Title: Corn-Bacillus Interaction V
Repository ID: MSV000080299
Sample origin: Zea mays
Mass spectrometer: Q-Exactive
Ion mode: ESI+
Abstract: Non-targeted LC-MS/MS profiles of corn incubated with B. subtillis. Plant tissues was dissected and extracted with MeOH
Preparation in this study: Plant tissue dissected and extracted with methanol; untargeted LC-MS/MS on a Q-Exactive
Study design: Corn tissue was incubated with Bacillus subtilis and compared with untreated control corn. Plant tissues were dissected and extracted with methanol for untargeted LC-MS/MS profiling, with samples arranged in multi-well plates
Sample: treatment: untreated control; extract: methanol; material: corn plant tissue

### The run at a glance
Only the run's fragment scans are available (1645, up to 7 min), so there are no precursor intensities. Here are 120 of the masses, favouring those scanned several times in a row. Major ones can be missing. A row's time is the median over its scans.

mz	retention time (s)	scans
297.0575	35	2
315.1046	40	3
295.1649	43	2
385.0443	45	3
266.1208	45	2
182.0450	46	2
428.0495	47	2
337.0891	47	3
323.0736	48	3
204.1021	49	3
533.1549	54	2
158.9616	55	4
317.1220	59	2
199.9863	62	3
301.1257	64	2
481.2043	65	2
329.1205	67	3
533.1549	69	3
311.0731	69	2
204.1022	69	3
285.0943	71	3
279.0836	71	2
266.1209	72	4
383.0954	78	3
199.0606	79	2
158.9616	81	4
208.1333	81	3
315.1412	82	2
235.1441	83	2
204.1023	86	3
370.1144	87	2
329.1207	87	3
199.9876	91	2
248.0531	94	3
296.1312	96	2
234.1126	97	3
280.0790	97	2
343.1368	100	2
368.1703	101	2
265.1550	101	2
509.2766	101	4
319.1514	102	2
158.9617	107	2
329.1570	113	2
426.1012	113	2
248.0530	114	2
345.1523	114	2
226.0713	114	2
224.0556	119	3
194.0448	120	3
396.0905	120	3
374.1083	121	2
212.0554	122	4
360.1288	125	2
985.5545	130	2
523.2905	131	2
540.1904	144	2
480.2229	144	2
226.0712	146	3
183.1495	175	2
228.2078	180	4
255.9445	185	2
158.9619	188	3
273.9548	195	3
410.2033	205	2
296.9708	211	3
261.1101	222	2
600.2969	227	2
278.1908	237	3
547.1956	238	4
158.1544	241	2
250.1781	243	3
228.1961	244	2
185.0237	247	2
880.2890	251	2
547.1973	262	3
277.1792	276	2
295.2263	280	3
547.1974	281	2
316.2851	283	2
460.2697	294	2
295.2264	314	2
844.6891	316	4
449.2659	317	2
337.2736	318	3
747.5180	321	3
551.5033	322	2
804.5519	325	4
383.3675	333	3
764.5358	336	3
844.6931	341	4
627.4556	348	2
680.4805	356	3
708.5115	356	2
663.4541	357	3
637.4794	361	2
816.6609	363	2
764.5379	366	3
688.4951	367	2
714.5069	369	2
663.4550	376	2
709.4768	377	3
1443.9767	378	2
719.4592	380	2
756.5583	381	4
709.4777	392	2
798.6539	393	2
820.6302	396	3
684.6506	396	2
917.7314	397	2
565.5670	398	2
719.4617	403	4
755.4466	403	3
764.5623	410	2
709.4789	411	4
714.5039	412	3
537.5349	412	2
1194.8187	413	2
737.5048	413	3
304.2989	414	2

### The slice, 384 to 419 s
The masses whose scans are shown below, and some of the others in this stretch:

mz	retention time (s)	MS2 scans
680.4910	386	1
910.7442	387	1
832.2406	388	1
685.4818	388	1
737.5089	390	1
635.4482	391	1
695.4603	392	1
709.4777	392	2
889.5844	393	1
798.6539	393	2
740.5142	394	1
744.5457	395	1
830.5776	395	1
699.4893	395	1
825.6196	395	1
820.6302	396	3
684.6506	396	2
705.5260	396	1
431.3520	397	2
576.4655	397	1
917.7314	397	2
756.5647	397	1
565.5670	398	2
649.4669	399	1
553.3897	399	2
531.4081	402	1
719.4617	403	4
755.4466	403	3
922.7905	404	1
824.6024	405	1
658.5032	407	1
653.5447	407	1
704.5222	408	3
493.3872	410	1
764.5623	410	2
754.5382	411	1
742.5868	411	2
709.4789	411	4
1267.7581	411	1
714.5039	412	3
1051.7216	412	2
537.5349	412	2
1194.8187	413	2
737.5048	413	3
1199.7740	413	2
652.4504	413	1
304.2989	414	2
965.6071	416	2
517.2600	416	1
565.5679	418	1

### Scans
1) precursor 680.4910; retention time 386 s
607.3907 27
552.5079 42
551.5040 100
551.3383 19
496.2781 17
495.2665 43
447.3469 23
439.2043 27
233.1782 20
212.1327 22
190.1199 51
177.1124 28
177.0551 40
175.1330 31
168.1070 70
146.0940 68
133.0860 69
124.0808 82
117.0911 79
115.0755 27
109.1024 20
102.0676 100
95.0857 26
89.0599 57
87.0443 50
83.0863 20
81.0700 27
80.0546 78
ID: Fragments with one fitting formula: 95.0857 C7H11+, 89.0599 C4H9O2+, 87.0443 C4H7O2+, 83.0863 C6H11+, 81.0700 C6H9+. Often a marker: 89.0599 (polyethylene glycol unit); isomers are possible.

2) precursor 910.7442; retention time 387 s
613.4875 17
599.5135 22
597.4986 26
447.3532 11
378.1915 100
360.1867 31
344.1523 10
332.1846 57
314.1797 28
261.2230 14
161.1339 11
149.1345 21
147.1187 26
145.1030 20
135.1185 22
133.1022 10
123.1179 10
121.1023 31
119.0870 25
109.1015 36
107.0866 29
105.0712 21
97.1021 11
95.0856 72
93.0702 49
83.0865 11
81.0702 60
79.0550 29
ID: Ion formula C57H100NO7+; adduct and structure open. This scan alone may not settle the call.
Assigned peaks: 79.0550: C6H7+; 81.0702: C6H9+; 83.0865: C6H11+; 93.0702: C7H9+; 95.0856: C7H11+; 97.1021: C7H13+; 107.0866: C8H11+; 109.1015: C8H13+; 133.1022: C10H13+; 261.2230: C18H29O+; 332.1846: C19H26NO4+; 360.1867: C28H24+•; 378.1915: C20H28NO6+

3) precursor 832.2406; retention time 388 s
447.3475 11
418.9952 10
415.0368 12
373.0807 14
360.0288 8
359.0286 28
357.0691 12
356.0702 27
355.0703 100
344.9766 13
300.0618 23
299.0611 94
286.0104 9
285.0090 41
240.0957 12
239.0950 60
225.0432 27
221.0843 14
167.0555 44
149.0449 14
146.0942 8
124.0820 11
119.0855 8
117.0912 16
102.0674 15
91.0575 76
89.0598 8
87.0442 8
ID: Reads as siloxane background ion.

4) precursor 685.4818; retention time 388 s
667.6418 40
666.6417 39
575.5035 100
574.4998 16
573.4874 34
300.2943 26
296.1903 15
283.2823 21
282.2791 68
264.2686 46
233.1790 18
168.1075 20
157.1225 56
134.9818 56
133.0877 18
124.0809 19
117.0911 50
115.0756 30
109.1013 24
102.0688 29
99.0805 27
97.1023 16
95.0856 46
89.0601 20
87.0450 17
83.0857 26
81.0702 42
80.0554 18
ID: Likely CCC=CCC=CCC=CCCCCCCCC(=O)OC(COC(=O)CCCCCCCCCCCCCCC)COP(=O)(O)OC or a close isomer (C38H69O8P, [M+H]+). This scan alone may not settle the call.
Assigned peaks: 81.0702: C6H9+; 83.0857: C6H11+; 87.0450: C4H7O2+; 95.0856: C7H11+; 99.0805: C6H11O+; 109.1013: C8H13+; 115.0756: C6H11O2+; 117.0911: C6H13O2+; 157.1225: C9H17O2+; 573.4874: C37H65O4+; 575.5035: C37H67O4+
Candidates for C38H69O8P [M+H]+, with the chance of each: CCC=CCC=CCC=CCCCCCCCC(=O)OC(COC(=O)CCCCCCCCCCCCCCC)COP(=O)(O)OC 0.43; something else 0.57

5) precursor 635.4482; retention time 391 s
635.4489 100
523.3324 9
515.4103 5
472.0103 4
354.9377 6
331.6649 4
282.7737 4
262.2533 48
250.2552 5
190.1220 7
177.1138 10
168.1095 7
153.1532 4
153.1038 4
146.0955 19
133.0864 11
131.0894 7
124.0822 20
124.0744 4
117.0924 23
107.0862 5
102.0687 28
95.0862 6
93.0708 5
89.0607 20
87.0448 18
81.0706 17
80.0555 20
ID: Tentative composition C35H64NaO8+. This scan alone may not settle the call.

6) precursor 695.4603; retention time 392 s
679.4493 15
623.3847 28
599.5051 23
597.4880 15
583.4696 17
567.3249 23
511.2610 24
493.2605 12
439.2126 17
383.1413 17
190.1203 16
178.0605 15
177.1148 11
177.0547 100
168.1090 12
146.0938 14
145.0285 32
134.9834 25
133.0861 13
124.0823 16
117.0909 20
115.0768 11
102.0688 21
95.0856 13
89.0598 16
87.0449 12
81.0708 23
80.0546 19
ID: Likely the lipid PA 34:2 (C37H69O8P, [M+Na]+). This scan alone may not settle the call.
Assigned peaks: 81.0708: C6H9+; 87.0449: C4H7O2+; 95.0856: C7H11+; 117.0909: C6H13O2+; 134.9834: C3H4O4P+; 145.0285: C9H5O2+; 177.0547: C10H9O3+; 597.4880: C37H66NaO4+ (H3PO4 lost)

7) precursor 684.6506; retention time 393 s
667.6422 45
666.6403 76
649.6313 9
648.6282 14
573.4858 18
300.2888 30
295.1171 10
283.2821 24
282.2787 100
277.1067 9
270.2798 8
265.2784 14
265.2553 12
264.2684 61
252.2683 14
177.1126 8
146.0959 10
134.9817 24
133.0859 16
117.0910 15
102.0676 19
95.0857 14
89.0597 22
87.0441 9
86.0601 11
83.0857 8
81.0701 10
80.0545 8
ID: Ion C42H86NO5+, likely [M+H]+ of C42H85NO5; structure open.
Assigned peaks: 81.0701: C6H9+; 83.0857: C6H11+; 86.0601: C4H8NO+; 87.0441: C4H7O2+; 95.0857: C7H11+; 117.0910: C6H13O2+; 146.0959: C10H12N+; 252.2683: C17H34N+; 264.2684: C18H34N+; 270.2798: C17H36NO+; 282.2787: C18H36NO+; 300.2888: C18H38NO2+; 648.6282: C42H82NO3+ (2 H2O lost); 666.6403: C42H84NO4+ (H2O lost)

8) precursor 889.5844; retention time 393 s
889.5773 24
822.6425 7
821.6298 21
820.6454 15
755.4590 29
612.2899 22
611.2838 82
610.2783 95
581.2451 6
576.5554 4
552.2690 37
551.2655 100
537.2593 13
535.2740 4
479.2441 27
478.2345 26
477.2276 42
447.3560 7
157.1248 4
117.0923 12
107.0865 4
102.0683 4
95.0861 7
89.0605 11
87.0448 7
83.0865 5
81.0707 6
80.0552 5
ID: Fragments with one fitting formula: 95.0861 C7H11+, 89.0605 C4H9O2+, 87.0448 C4H7O2+, 81.0707 C6H9+.

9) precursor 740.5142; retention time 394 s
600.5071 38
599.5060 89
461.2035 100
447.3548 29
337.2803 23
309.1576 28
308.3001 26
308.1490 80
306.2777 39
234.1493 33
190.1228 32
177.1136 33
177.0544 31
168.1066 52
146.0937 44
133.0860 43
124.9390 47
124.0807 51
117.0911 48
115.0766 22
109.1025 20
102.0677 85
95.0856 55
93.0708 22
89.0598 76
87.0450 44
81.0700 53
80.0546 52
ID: Fragments with one fitting formula: 95.0856 C7H11+, 93.0708 C7H9+, 89.0598 C4H9O2+, 87.0450 C4H7O2+, 81.0700 C6H9+. Often a marker: 89.0598 (polyethylene glycol unit); isomers are possible.

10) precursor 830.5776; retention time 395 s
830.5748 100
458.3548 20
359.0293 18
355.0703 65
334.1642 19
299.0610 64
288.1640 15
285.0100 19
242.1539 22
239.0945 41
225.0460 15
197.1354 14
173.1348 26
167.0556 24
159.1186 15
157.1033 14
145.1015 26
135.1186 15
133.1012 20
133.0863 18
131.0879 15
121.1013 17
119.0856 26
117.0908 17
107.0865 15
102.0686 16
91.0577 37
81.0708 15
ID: Fragments with one fitting formula: 145.1015 C11H13+, 133.1012 C10H13+, 133.0863 C6H13O3+, 121.1013 C9H13+, 119.0856 C9H11+, 107.0865 C8H11+, 81.0708 C6H9+. Often a marker: 133.0863 (polyethylene glycol unit); isomers are possible.

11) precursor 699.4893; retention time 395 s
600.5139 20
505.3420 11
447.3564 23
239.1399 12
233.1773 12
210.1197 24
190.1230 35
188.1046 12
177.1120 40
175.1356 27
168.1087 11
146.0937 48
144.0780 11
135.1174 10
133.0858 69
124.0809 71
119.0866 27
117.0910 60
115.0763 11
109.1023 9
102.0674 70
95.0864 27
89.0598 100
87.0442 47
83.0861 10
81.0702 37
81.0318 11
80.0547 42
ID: Fragments with one fitting formula: 135.1174 C10H15+, 115.0763 C6H11O2+, 95.0864 C7H11+, 89.0598 C4H9O2+, 87.0442 C4H7O2+, 83.0861 C6H11+, 81.0702 C6H9+. Often a marker: 89.0598 (polyethylene glycol unit); isomers are possible.

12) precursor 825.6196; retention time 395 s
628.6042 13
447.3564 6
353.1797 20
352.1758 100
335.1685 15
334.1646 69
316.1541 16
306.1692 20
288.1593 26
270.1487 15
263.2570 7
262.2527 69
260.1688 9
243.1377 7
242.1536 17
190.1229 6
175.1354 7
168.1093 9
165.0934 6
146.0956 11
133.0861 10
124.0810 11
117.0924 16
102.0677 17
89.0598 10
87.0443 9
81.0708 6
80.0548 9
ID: Fragments with one fitting formula: 146.0956 C10H12N+, 89.0598 C4H9O2+, 87.0443 C4H7O2+, 81.0708 C6H9+.

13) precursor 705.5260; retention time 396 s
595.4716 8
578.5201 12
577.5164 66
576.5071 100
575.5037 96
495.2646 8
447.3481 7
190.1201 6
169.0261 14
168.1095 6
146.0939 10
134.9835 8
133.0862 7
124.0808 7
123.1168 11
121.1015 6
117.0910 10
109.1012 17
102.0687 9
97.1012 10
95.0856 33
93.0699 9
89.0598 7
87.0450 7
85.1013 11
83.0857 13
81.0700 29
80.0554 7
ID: Ion formula C38H75NO8P+; adduct and structure open. Likely class: Glycerophospholipids. The selected precursor is its M+1 isotope peak.

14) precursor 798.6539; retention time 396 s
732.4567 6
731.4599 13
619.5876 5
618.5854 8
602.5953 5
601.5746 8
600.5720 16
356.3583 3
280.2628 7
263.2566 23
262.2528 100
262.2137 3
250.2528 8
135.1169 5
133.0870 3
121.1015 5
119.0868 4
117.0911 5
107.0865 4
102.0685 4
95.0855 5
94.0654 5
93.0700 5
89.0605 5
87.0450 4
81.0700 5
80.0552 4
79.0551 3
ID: Fragments with one fitting formula: 121.1015 C9H13+, 95.0855 C7H11+, 94.0654 C6H8N+, 93.0700 C7H9+, 81.0700 C6H9+.

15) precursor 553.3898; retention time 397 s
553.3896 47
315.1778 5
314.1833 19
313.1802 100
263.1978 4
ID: Ion C30H58NaO5S+, likely [M+Na]+ of C30H58O5S; structure open.
Assigned peaks: 263.1978: C15H28NaO2+; 313.1802: C15H30NaO3S+; 553.3896: C30H58NaO5S+ precursor
Candidates for C30H58O5S [M+Na]+, with the chance of each: Didodecyl 3,3'-sulphinylbispropionate, CCCCCCCCCCCCOC(=O)CC[S+]([O-])CCC(=O)OCCCCCCCCCCCC 0.37; something else 0.63

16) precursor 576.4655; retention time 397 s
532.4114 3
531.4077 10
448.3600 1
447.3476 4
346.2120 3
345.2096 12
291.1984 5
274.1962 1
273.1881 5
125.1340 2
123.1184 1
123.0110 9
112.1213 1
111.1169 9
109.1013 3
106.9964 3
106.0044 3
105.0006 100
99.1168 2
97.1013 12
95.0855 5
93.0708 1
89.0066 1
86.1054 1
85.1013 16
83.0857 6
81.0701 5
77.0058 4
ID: Ion C32H66NO5S+, likely [M+NH4]+ of C32H62O5S; structure open.
Assigned peaks: 81.0701: C6H9+; 83.0857: C6H11+; 85.1013: C6H13+; 95.0855: C7H11+; 97.1013: C7H13+; 105.0006: C3H5O2S+; 111.1169: C8H15+; 123.0110: C3H7O3S+; 273.1881: C15H29O2S+; 291.1984: C15H31O3S+; 531.4077: C30H59O5S+ (C2H7N lost)
Candidates for C32H62O5S [M+NH4]+, with the chance of each: CCCCCCCCCCCCCCOC(=O)CCS(=O)CCC(=O)OCCCCCCCCCCCC (in silico) 0.19; something else 0.81

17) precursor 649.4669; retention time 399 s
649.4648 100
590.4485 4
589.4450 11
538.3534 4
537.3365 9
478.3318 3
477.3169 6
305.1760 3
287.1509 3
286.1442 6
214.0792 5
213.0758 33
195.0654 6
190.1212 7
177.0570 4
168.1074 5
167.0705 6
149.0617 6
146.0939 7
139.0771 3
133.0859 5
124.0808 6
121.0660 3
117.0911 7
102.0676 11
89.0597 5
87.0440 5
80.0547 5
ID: Ion C36H66NaO8+, likely [M+Na]+ of C36H66O8; structure open. This scan alone may not settle the call.
Assigned peaks: 87.0440: C4H7O2+; 117.0911: C6H13O2+; 167.0705: C9H11O3+; 195.0654: C10H11O4+; 213.0758: C10H13O5+; 305.1760: C18H25O4+; 477.3169: C26H46NaO6+; 589.4450: C34H62NaO6+ (C2H4O2 lost); 649.4648: C36H66NaO8+ precursor

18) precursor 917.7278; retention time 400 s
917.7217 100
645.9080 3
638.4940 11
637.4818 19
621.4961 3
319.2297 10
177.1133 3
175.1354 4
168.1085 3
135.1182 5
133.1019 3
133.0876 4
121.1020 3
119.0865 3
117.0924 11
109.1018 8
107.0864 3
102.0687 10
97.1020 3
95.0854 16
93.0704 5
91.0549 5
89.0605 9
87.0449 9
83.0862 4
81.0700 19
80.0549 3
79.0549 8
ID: Fragments with one fitting formula: 133.1019 C10H13+, 121.1020 C9H13+, 119.0865 C9H11+, 109.1018 C8H13+, 107.0864 C8H11+, 97.1020 C7H13+, 95.0854 C7H11+, 93.0704 C7H9+, 91.0549 C7H7+, 89.0605 C4H9O2+, 87.0449 C4H7O2+, 83.0862 C6H11+, 81.0700 C6H9+, 79.0549 C6H7+. Often a marker: 91.0549 (benzyl or tropylium), 89.0605 (polyethylene glycol unit); isomers are possible.

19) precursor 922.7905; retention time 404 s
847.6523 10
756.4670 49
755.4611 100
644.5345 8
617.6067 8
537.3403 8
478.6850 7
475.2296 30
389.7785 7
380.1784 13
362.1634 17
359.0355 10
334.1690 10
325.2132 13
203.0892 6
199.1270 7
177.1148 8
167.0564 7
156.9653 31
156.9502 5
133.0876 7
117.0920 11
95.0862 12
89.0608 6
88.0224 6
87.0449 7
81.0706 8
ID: Fragments with one fitting formula: 117.0920 C6H13O2+, 95.0862 C7H11+, 87.0449 C4H7O2+, 81.0706 C6H9+.

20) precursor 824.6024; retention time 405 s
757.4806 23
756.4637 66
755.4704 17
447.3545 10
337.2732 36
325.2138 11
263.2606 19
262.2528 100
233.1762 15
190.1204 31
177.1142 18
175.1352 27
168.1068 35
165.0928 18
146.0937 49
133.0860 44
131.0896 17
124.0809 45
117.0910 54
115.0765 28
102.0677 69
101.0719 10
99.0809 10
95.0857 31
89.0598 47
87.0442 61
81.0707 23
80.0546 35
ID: Fragments with one fitting formula: 101.0719 C4H9N2O+, 99.0809 C6H11O+, 95.0857 C7H11+, 89.0598 C4H9O2+, 87.0442 C4H7O2+, 81.0707 C6H9+. Often a marker: 89.0598 (polyethylene glycol unit); isomers are possible.

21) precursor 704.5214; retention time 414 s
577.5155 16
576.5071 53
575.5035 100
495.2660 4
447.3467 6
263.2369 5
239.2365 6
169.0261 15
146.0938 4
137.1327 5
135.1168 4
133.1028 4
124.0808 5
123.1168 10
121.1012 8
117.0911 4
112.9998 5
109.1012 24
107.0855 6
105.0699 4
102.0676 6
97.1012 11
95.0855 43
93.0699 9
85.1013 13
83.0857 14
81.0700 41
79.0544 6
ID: Ion C38H75NO8P+, likely [M+NH4]+ of C38H71O8P; structure open. Likely class: Glycerophospholipids.
Assigned peaks: 79.0544: C6H7+; 81.0700: C6H9+; 83.0857: C6H11+; 85.1013: C6H13+; 93.0699: C7H9+; 95.0855: C7H11+; 97.1012: C7H13+; 105.0699: C8H9+; 107.0855: C8H11+; 109.1012: C8H13+; 112.9998: CH6O4P+; 117.0911: C6H13O2+; 121.1012: C9H13+; 123.1168: C9H15+; 135.1168: C10H15+; 137.1327: C10H17+; 169.0261: C4H10O5P+; 239.2365: C16H31O+; 263.2369: C18H31O+; 575.5035: C37H67O4+

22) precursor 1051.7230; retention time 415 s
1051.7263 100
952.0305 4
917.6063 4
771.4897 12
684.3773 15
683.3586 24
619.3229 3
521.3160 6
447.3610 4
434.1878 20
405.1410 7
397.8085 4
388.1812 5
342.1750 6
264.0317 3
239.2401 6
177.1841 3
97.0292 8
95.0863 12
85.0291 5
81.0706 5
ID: Fragments with one fitting formula: 97.0292 C5H5O2+, 95.0863 C7H11+, 85.0291 C4H5O2+, 81.0706 C6H9+.

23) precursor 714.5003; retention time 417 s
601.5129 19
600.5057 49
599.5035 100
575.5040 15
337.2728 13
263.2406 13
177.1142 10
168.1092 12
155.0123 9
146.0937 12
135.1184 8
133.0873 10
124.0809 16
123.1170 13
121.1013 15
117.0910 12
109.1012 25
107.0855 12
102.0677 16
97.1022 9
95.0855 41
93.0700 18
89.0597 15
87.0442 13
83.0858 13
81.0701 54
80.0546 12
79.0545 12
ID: Fragments with one fitting formula: 123.1170 C9H15+, 121.1013 C9H13+, 109.1012 C8H13+, 107.0855 C8H11+, 95.0855 C7H11+, 93.0700 C7H9+, 89.0597 C4H9O2+, 87.0442 C4H7O2+, 83.0858 C6H11+, 81.0701 C6H9+, 79.0545 C6H7+. Often a marker: 89.0597 (polyethylene glycol unit); isomers are possible.

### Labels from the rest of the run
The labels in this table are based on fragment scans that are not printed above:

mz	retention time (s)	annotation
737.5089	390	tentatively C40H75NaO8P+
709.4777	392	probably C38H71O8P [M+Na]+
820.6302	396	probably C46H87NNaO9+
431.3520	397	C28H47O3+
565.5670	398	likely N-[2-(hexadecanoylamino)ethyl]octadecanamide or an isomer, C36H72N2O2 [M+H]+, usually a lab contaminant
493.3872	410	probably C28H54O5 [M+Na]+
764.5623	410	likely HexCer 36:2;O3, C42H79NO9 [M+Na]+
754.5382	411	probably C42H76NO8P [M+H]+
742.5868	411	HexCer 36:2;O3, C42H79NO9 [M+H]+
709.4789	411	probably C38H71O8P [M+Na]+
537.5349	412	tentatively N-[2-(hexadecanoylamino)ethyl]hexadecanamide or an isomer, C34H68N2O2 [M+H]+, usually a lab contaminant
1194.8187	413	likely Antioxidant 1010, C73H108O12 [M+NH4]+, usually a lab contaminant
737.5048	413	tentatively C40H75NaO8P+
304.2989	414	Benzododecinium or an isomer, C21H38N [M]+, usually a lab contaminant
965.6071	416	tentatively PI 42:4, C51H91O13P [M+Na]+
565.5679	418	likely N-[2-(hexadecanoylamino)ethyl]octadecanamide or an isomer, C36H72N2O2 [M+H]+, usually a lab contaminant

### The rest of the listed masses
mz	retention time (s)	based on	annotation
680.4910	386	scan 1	unlabelled
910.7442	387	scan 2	probably C57H100NO7+
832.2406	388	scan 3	probably a siloxane background ion
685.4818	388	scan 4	likely CCC=CCC=CCC=CCCCCCCCC(=O)OC(COC(=O)CCCCCCCCCCCCCCC)COP(=O)(O)OC or an isomer, C38H69O8P [M+H]+
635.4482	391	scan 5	tentatively C35H64NaO8+
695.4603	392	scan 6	likely PA 34:2, C37H69O8P [M+Na]+
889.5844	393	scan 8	unlabelled
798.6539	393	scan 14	unlabelled
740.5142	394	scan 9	unlabelled
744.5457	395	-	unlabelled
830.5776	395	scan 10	unlabelled
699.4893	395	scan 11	unlabelled
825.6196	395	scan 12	unlabelled
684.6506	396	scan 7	probably C42H85NO5 [M+H]+
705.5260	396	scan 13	perhaps an isotope peak of C38H75NO8P+
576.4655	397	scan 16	probably C32H62O5S [M+NH4]+
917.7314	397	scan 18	unlabelled
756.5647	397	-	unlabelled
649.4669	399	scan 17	probably C36H66O8 [M+Na]+
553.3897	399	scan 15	probably C30H58O5S [M+Na]+
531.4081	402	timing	probably [M+H]+ of the molecule that gives 553.3897 (C30H58O5S)
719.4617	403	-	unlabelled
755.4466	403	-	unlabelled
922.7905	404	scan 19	unlabelled
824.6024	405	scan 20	unlabelled
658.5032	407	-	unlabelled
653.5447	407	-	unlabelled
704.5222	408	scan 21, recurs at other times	probably C38H71O8P [M+NH4]+ (perhaps background, or a peak's tail)
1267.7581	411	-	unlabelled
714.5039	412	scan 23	unlabelled
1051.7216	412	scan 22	unlabelled
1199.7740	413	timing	probably [M+Na]+ of the molecule that gives 1194.8187 (likely Antioxidant 1010), usually a lab contaminant
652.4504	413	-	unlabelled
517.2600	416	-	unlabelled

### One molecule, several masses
- At 399 s, 2 masses probably come from one molecule, C30H58O5S: 553.3897 [M+Na]+ and 531.4081 [M+H]+.
- At 413 s, 2 masses probably come from one molecule, likely Antioxidant 1010 (C73H108O12), usually a lab contaminant: 1194.8187 [M+NH4]+ and 1199.7740 [M+Na]+.